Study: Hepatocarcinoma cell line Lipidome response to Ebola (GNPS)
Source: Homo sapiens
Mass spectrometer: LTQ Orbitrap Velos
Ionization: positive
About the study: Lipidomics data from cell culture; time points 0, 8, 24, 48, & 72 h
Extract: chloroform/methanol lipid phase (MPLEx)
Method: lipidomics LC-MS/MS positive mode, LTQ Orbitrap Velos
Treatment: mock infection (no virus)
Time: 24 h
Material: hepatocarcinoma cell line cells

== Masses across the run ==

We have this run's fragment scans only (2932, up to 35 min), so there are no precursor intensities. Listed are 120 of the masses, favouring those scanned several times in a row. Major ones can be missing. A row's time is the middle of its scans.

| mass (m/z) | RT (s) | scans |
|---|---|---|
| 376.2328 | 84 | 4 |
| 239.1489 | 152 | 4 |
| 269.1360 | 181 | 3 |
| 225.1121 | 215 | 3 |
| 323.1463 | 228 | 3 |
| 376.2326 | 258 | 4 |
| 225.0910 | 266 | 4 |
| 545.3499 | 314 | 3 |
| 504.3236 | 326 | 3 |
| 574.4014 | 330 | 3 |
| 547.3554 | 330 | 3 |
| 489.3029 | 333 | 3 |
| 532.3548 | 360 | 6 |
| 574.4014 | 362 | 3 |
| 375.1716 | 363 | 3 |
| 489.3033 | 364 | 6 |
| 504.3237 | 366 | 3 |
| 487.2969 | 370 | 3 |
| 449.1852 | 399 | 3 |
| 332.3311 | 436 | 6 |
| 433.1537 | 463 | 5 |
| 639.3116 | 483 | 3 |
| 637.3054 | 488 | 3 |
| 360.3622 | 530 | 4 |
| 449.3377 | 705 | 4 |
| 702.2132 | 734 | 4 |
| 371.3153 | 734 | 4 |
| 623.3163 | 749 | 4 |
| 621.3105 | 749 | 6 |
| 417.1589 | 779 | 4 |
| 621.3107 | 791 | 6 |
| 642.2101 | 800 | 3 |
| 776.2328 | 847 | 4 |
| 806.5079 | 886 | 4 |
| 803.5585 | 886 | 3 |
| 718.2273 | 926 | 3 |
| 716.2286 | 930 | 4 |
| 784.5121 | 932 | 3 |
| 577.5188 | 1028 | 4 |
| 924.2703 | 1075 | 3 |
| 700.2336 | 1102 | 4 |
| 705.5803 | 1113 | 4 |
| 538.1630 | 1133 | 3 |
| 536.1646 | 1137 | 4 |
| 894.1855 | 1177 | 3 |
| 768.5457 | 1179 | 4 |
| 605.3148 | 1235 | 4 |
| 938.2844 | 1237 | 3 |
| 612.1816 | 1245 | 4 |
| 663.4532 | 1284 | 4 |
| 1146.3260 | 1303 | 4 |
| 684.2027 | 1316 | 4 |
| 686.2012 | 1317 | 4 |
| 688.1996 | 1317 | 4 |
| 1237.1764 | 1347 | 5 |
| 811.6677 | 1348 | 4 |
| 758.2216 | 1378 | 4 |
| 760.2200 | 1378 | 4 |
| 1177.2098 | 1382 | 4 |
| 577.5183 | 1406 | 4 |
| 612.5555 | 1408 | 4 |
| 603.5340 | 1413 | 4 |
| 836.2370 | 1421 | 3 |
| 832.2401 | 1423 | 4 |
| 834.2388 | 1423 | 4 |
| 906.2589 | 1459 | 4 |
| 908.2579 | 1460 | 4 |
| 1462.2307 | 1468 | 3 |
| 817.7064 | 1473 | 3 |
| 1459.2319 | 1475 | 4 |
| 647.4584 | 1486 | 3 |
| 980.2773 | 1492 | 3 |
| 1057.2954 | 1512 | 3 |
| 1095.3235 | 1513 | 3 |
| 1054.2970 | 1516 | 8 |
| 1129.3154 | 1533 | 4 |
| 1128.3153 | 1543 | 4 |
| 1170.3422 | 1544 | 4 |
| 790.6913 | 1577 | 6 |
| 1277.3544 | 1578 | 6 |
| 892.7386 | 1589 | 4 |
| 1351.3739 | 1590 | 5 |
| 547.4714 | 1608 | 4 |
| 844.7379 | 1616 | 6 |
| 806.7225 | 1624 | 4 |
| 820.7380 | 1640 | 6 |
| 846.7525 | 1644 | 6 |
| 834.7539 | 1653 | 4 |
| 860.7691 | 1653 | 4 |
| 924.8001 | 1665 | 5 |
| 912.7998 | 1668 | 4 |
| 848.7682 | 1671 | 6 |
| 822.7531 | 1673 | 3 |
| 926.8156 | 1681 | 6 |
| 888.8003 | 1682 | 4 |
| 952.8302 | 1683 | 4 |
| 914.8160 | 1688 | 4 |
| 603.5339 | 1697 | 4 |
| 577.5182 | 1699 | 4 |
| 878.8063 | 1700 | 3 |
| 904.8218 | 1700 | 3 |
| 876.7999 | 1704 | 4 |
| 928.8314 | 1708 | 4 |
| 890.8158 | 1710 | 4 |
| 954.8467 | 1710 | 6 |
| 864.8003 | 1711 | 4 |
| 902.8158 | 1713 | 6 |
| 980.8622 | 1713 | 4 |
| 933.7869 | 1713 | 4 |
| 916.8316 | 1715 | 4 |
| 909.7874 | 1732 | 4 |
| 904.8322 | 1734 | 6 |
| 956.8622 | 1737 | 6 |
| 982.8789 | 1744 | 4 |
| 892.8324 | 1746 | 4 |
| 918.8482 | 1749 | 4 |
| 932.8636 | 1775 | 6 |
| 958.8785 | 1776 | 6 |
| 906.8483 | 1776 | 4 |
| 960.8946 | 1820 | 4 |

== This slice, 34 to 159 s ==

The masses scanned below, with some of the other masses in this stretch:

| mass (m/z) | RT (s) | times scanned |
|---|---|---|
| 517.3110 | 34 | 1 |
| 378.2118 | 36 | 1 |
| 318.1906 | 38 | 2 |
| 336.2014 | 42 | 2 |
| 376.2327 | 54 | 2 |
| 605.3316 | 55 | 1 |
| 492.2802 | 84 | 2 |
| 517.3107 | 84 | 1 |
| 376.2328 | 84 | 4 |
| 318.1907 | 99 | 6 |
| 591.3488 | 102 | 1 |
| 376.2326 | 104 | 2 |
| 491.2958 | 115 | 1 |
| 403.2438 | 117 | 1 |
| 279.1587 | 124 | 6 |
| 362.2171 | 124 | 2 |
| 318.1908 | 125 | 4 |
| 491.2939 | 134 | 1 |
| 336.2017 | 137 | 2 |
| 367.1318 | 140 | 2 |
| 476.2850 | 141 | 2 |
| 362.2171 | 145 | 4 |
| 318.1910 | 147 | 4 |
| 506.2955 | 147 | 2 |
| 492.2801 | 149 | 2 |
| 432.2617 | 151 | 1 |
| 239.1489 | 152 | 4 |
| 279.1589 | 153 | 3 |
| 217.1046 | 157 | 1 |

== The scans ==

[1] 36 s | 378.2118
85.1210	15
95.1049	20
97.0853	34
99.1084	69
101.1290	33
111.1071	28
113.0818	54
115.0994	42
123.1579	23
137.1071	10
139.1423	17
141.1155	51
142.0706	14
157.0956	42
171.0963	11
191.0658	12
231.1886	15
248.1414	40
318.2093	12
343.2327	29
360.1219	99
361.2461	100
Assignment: Best ion formula, uncertain: C17H32NO8+. The call may need more than this one scan. Some main peaks are unassigned, so the spectrum may be mixed.

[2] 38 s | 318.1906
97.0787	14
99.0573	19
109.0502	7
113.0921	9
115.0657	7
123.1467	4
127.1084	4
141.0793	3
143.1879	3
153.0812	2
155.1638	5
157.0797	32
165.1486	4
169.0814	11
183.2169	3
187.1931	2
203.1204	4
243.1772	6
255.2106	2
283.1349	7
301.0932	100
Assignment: Ion formula C15H28NO6+; adduct and structure open. This scan alone may not settle the call. Some main peaks are unassigned, so the spectrum may be mixed.

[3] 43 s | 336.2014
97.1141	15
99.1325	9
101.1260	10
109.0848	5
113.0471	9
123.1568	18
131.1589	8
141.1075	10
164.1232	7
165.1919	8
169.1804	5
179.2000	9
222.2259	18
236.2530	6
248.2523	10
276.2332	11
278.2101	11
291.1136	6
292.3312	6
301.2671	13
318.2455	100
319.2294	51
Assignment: Best ion formula, uncertain: C15H30NO7+. This ion alone may not settle the call. Some main peaks are unassigned, so the spectrum may be mixed.

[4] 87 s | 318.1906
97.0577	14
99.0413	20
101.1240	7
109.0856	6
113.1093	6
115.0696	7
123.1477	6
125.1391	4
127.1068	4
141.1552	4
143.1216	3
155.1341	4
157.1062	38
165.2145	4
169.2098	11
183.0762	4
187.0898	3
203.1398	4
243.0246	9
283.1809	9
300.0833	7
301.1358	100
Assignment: Ion formula C15H28NO6+; adduct and structure open. This scan alone may not settle the call. Some main peaks are unassigned, so the spectrum may be mixed.

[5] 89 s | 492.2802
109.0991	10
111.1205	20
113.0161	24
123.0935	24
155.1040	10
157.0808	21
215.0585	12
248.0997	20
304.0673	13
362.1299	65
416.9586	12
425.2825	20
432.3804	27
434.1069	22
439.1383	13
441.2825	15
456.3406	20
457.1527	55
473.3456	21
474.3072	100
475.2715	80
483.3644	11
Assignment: Ion formula C23H42NO10+; adduct and structure open. This scan alone may not settle the call. Some main peaks are unassigned, so the spectrum may be mixed.

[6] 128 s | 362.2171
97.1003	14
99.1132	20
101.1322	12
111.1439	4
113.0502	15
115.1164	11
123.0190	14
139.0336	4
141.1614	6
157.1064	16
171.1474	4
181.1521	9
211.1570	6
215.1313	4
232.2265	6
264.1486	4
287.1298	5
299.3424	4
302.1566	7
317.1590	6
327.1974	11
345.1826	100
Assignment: Ion formula C17H32NO7+; adduct and structure open. This scan alone may not settle the call. Some main peaks are unassigned, so the spectrum may be mixed.

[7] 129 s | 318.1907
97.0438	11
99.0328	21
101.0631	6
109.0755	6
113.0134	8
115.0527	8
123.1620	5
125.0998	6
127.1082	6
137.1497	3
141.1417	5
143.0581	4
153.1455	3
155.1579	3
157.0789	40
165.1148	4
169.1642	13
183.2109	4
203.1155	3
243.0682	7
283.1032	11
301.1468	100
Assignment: Ion formula C15H28NO6+; adduct and structure open. This scan alone may not settle the call. Some main peaks are unassigned, so the spectrum may be mixed.

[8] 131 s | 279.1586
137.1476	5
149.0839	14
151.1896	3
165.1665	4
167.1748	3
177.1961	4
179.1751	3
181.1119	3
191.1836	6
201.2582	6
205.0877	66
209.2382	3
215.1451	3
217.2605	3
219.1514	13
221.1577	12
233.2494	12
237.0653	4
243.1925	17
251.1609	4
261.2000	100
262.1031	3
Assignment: Ion formula C16H23O4+; adduct and structure open. This scan alone may not settle the call. Some main peaks are unassigned, so the spectrum may be mixed.

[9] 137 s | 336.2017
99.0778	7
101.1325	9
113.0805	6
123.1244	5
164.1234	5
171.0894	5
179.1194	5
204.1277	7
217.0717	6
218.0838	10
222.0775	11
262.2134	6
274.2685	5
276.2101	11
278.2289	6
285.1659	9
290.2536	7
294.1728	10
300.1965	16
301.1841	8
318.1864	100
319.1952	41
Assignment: Best ion formula, uncertain: C15H30NO7+. This ion alone may not settle the call.

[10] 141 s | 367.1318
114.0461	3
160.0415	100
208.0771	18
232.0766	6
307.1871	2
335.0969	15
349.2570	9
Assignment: Ion formula C17H23N2O5S+; adduct and structure open. This scan alone may not settle the call.

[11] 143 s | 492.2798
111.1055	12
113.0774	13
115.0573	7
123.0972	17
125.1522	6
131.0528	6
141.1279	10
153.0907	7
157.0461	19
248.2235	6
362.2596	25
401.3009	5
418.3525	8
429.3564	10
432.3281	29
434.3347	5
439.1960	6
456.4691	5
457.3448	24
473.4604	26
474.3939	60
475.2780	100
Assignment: Ion formula C23H42NO10+; adduct and structure open. This scan alone may not settle the call. Some main peaks are unassigned, so the spectrum may be mixed.

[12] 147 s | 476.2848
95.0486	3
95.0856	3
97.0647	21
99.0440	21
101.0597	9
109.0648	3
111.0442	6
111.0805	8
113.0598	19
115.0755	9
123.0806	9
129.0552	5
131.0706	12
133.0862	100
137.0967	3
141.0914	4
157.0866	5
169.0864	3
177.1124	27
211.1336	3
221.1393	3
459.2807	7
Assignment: Best ion formula, uncertain: C23H42NO9+. Estimated probability 0.75.

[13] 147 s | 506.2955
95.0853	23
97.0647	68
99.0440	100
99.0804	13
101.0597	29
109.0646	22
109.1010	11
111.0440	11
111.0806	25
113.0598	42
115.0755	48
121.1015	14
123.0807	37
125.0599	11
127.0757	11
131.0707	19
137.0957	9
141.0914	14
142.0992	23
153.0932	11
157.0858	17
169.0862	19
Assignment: By mass alone: 123.0807 C8H11O+, 115.0755 C6H11O2+, 113.0598 C6H9O2+, 99.0440 C5H7O2+, 97.0647 C6H9O+. Tentative formulas, best first: C24H44NO10+, score 0.83.

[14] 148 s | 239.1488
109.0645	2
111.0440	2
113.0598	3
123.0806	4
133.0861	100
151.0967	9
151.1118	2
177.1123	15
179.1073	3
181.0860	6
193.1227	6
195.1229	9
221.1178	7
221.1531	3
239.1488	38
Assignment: Likely pentaethylene glycol, OCCOCCOCCOCCOCCO (C10H22O6, [M+H]+). Estimated probability 0.89. Class: Organooxygen compounds.
Chance of each structure for C10H22O6 [M+H]+:
- pentaethylene glycol, OCCOCCOCCOCCOCCO: 0.89
- not listed: 0.11

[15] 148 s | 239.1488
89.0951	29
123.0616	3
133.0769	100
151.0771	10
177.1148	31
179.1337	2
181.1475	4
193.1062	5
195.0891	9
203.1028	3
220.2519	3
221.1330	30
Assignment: Ion formula C10H23O6+; adduct and structure open. This scan alone may not settle the call. Some main peaks are unassigned, so the spectrum may be mixed.

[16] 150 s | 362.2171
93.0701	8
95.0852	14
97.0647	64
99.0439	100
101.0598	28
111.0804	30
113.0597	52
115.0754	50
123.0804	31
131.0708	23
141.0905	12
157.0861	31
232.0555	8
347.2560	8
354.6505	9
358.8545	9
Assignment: Ion C17H32NO7+, likely [M+NH4]+ of C17H28O7; structure open. Estimated probability 0.79.

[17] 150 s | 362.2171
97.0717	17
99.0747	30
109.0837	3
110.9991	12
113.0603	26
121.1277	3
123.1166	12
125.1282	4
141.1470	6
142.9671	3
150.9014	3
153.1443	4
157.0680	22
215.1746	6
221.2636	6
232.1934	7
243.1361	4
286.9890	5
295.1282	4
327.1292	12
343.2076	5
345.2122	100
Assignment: Ion formula C17H32NO7+; adduct and structure open. This scan alone may not settle the call.

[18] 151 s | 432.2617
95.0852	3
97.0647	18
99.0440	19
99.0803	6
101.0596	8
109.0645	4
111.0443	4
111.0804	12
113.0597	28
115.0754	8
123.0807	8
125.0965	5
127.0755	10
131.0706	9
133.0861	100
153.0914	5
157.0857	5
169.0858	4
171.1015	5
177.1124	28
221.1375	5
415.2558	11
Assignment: By mass alone: 133.0861 C6H13O3+, 113.0597 C6H9O2+, 111.0804 C7H11O+, 99.0440 C5H7O2+, 97.0647 C6H9O+. Often a marker: 133.0861 (polyethylene glycol unit); isomers are possible.

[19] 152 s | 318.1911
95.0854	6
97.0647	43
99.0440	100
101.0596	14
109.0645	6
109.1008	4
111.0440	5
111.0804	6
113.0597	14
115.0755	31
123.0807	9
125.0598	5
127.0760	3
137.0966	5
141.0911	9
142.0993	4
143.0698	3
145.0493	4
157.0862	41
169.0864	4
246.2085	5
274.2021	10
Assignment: Mass differences fit CO2 to 274.2021. Ion C15H28NO6+, likely [M+NH4]+ of C15H24O6; structure open. Estimated probability 0.87.
Chance of each structure for C15H24O6 [M+NH4]+:
- CC=COC1C(C2COC(C)(C)O2)OC2OC(C)(C)OC21: 0.11
- not listed: 0.89

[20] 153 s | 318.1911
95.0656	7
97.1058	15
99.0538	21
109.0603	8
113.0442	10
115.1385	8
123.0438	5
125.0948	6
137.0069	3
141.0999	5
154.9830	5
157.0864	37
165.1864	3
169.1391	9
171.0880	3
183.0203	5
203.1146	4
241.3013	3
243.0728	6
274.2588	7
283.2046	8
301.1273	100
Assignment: Ion formula C15H28NO6+; adduct and structure open. This scan alone may not settle the call. Some main peaks are unassigned, so the spectrum may be mixed.

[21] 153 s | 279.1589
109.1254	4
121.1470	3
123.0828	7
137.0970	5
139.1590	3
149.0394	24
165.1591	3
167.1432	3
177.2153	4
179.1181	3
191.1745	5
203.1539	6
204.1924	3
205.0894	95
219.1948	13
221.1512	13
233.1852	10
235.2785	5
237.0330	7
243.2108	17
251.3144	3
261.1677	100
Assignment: Best ion formula, uncertain: C16H23O4+. Some main peaks are unassigned, so the spectrum may be mixed.

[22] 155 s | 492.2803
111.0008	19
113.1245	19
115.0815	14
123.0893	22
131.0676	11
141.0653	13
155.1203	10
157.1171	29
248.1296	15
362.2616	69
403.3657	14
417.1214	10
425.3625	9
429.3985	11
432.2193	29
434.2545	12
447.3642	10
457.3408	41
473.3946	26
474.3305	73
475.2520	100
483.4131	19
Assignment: Ion formula C23H42NO10+; adduct and structure open. This scan alone may not settle the call. Some main peaks are unassigned, so the spectrum may be mixed.

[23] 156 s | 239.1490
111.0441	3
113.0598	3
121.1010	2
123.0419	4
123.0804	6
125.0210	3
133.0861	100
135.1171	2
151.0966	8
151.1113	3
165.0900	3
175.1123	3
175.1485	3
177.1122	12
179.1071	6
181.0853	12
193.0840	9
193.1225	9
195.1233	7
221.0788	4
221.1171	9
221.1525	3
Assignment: Likely pentaethylene glycol, OCCOCCOCCOCCOCCO (C10H22O6, [M+H]+). Estimated probability 0.88. Class: Organooxygen compounds.
Chance of each structure for C10H22O6 [M+H]+:
- pentaethylene glycol, OCCOCCOCCOCCOCCO: 0.88
- not listed: 0.12

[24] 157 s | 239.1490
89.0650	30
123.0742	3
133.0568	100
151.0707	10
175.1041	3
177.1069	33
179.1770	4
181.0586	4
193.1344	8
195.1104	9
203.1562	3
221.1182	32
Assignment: Ion formula C10H23O6+; adduct and structure open. This scan alone may not settle the call. Some main peaks are unassigned, so the spectrum may be mixed.

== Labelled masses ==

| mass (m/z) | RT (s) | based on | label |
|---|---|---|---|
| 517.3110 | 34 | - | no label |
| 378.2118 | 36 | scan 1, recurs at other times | tentatively C17H32NO8+ (the spectrum may be mixed) (perhaps background, or a peak's tail) |
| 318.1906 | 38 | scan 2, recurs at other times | probably C15H28NO6+ (the spectrum may be mixed) (perhaps background, or a peak's tail) |
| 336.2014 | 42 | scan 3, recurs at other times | tentatively C15H30NO7+ (the spectrum may be mixed) (perhaps background, or a peak's tail) |
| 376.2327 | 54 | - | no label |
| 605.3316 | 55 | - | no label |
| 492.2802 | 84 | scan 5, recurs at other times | probably C23H42NO10+ (the spectrum may be mixed) (perhaps background, or a peak's tail) |
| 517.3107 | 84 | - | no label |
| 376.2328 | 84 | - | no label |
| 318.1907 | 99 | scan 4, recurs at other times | probably C15H28NO6+ (the spectrum may be mixed) (perhaps background, or a peak's tail) |
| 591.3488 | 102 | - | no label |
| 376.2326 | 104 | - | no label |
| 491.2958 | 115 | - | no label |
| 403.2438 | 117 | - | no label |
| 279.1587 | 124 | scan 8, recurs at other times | probably C16H23O4+ (the spectrum may be mixed) (perhaps background, or a peak's tail) |
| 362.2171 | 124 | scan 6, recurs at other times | probably C17H32NO7+ (the spectrum may be mixed) (perhaps background, or a peak's tail) |
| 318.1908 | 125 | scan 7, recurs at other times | probably C15H28NO6+ (the spectrum may be mixed) (perhaps background, or a peak's tail) |
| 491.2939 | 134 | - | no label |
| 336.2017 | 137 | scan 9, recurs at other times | tentatively C15H30NO7+ (perhaps background, or a peak's tail) |
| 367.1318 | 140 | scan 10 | probably C17H23N2O5S+ |
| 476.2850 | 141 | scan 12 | tentatively C23H42NO9+ |
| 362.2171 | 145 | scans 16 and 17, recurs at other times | probably C17H28O7 [M+NH4]+ (perhaps background, or a peak's tail) |
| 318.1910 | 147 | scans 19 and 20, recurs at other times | probably C15H24O6 [M+NH4]+ (perhaps background, or a peak's tail) |
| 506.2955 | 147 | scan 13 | no label |
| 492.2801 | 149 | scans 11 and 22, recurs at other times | probably C23H42NO10+ (the spectrum may be mixed) (perhaps background, or a peak's tail) |
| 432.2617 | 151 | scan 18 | no label |
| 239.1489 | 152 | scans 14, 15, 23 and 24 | likely pentaethylene glycol, C10H22O6 [M+H]+, usually a lab contaminant |
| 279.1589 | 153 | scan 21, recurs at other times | tentatively C16H23O4+ (the spectrum may be mixed) (perhaps background, or a peak's tail) |
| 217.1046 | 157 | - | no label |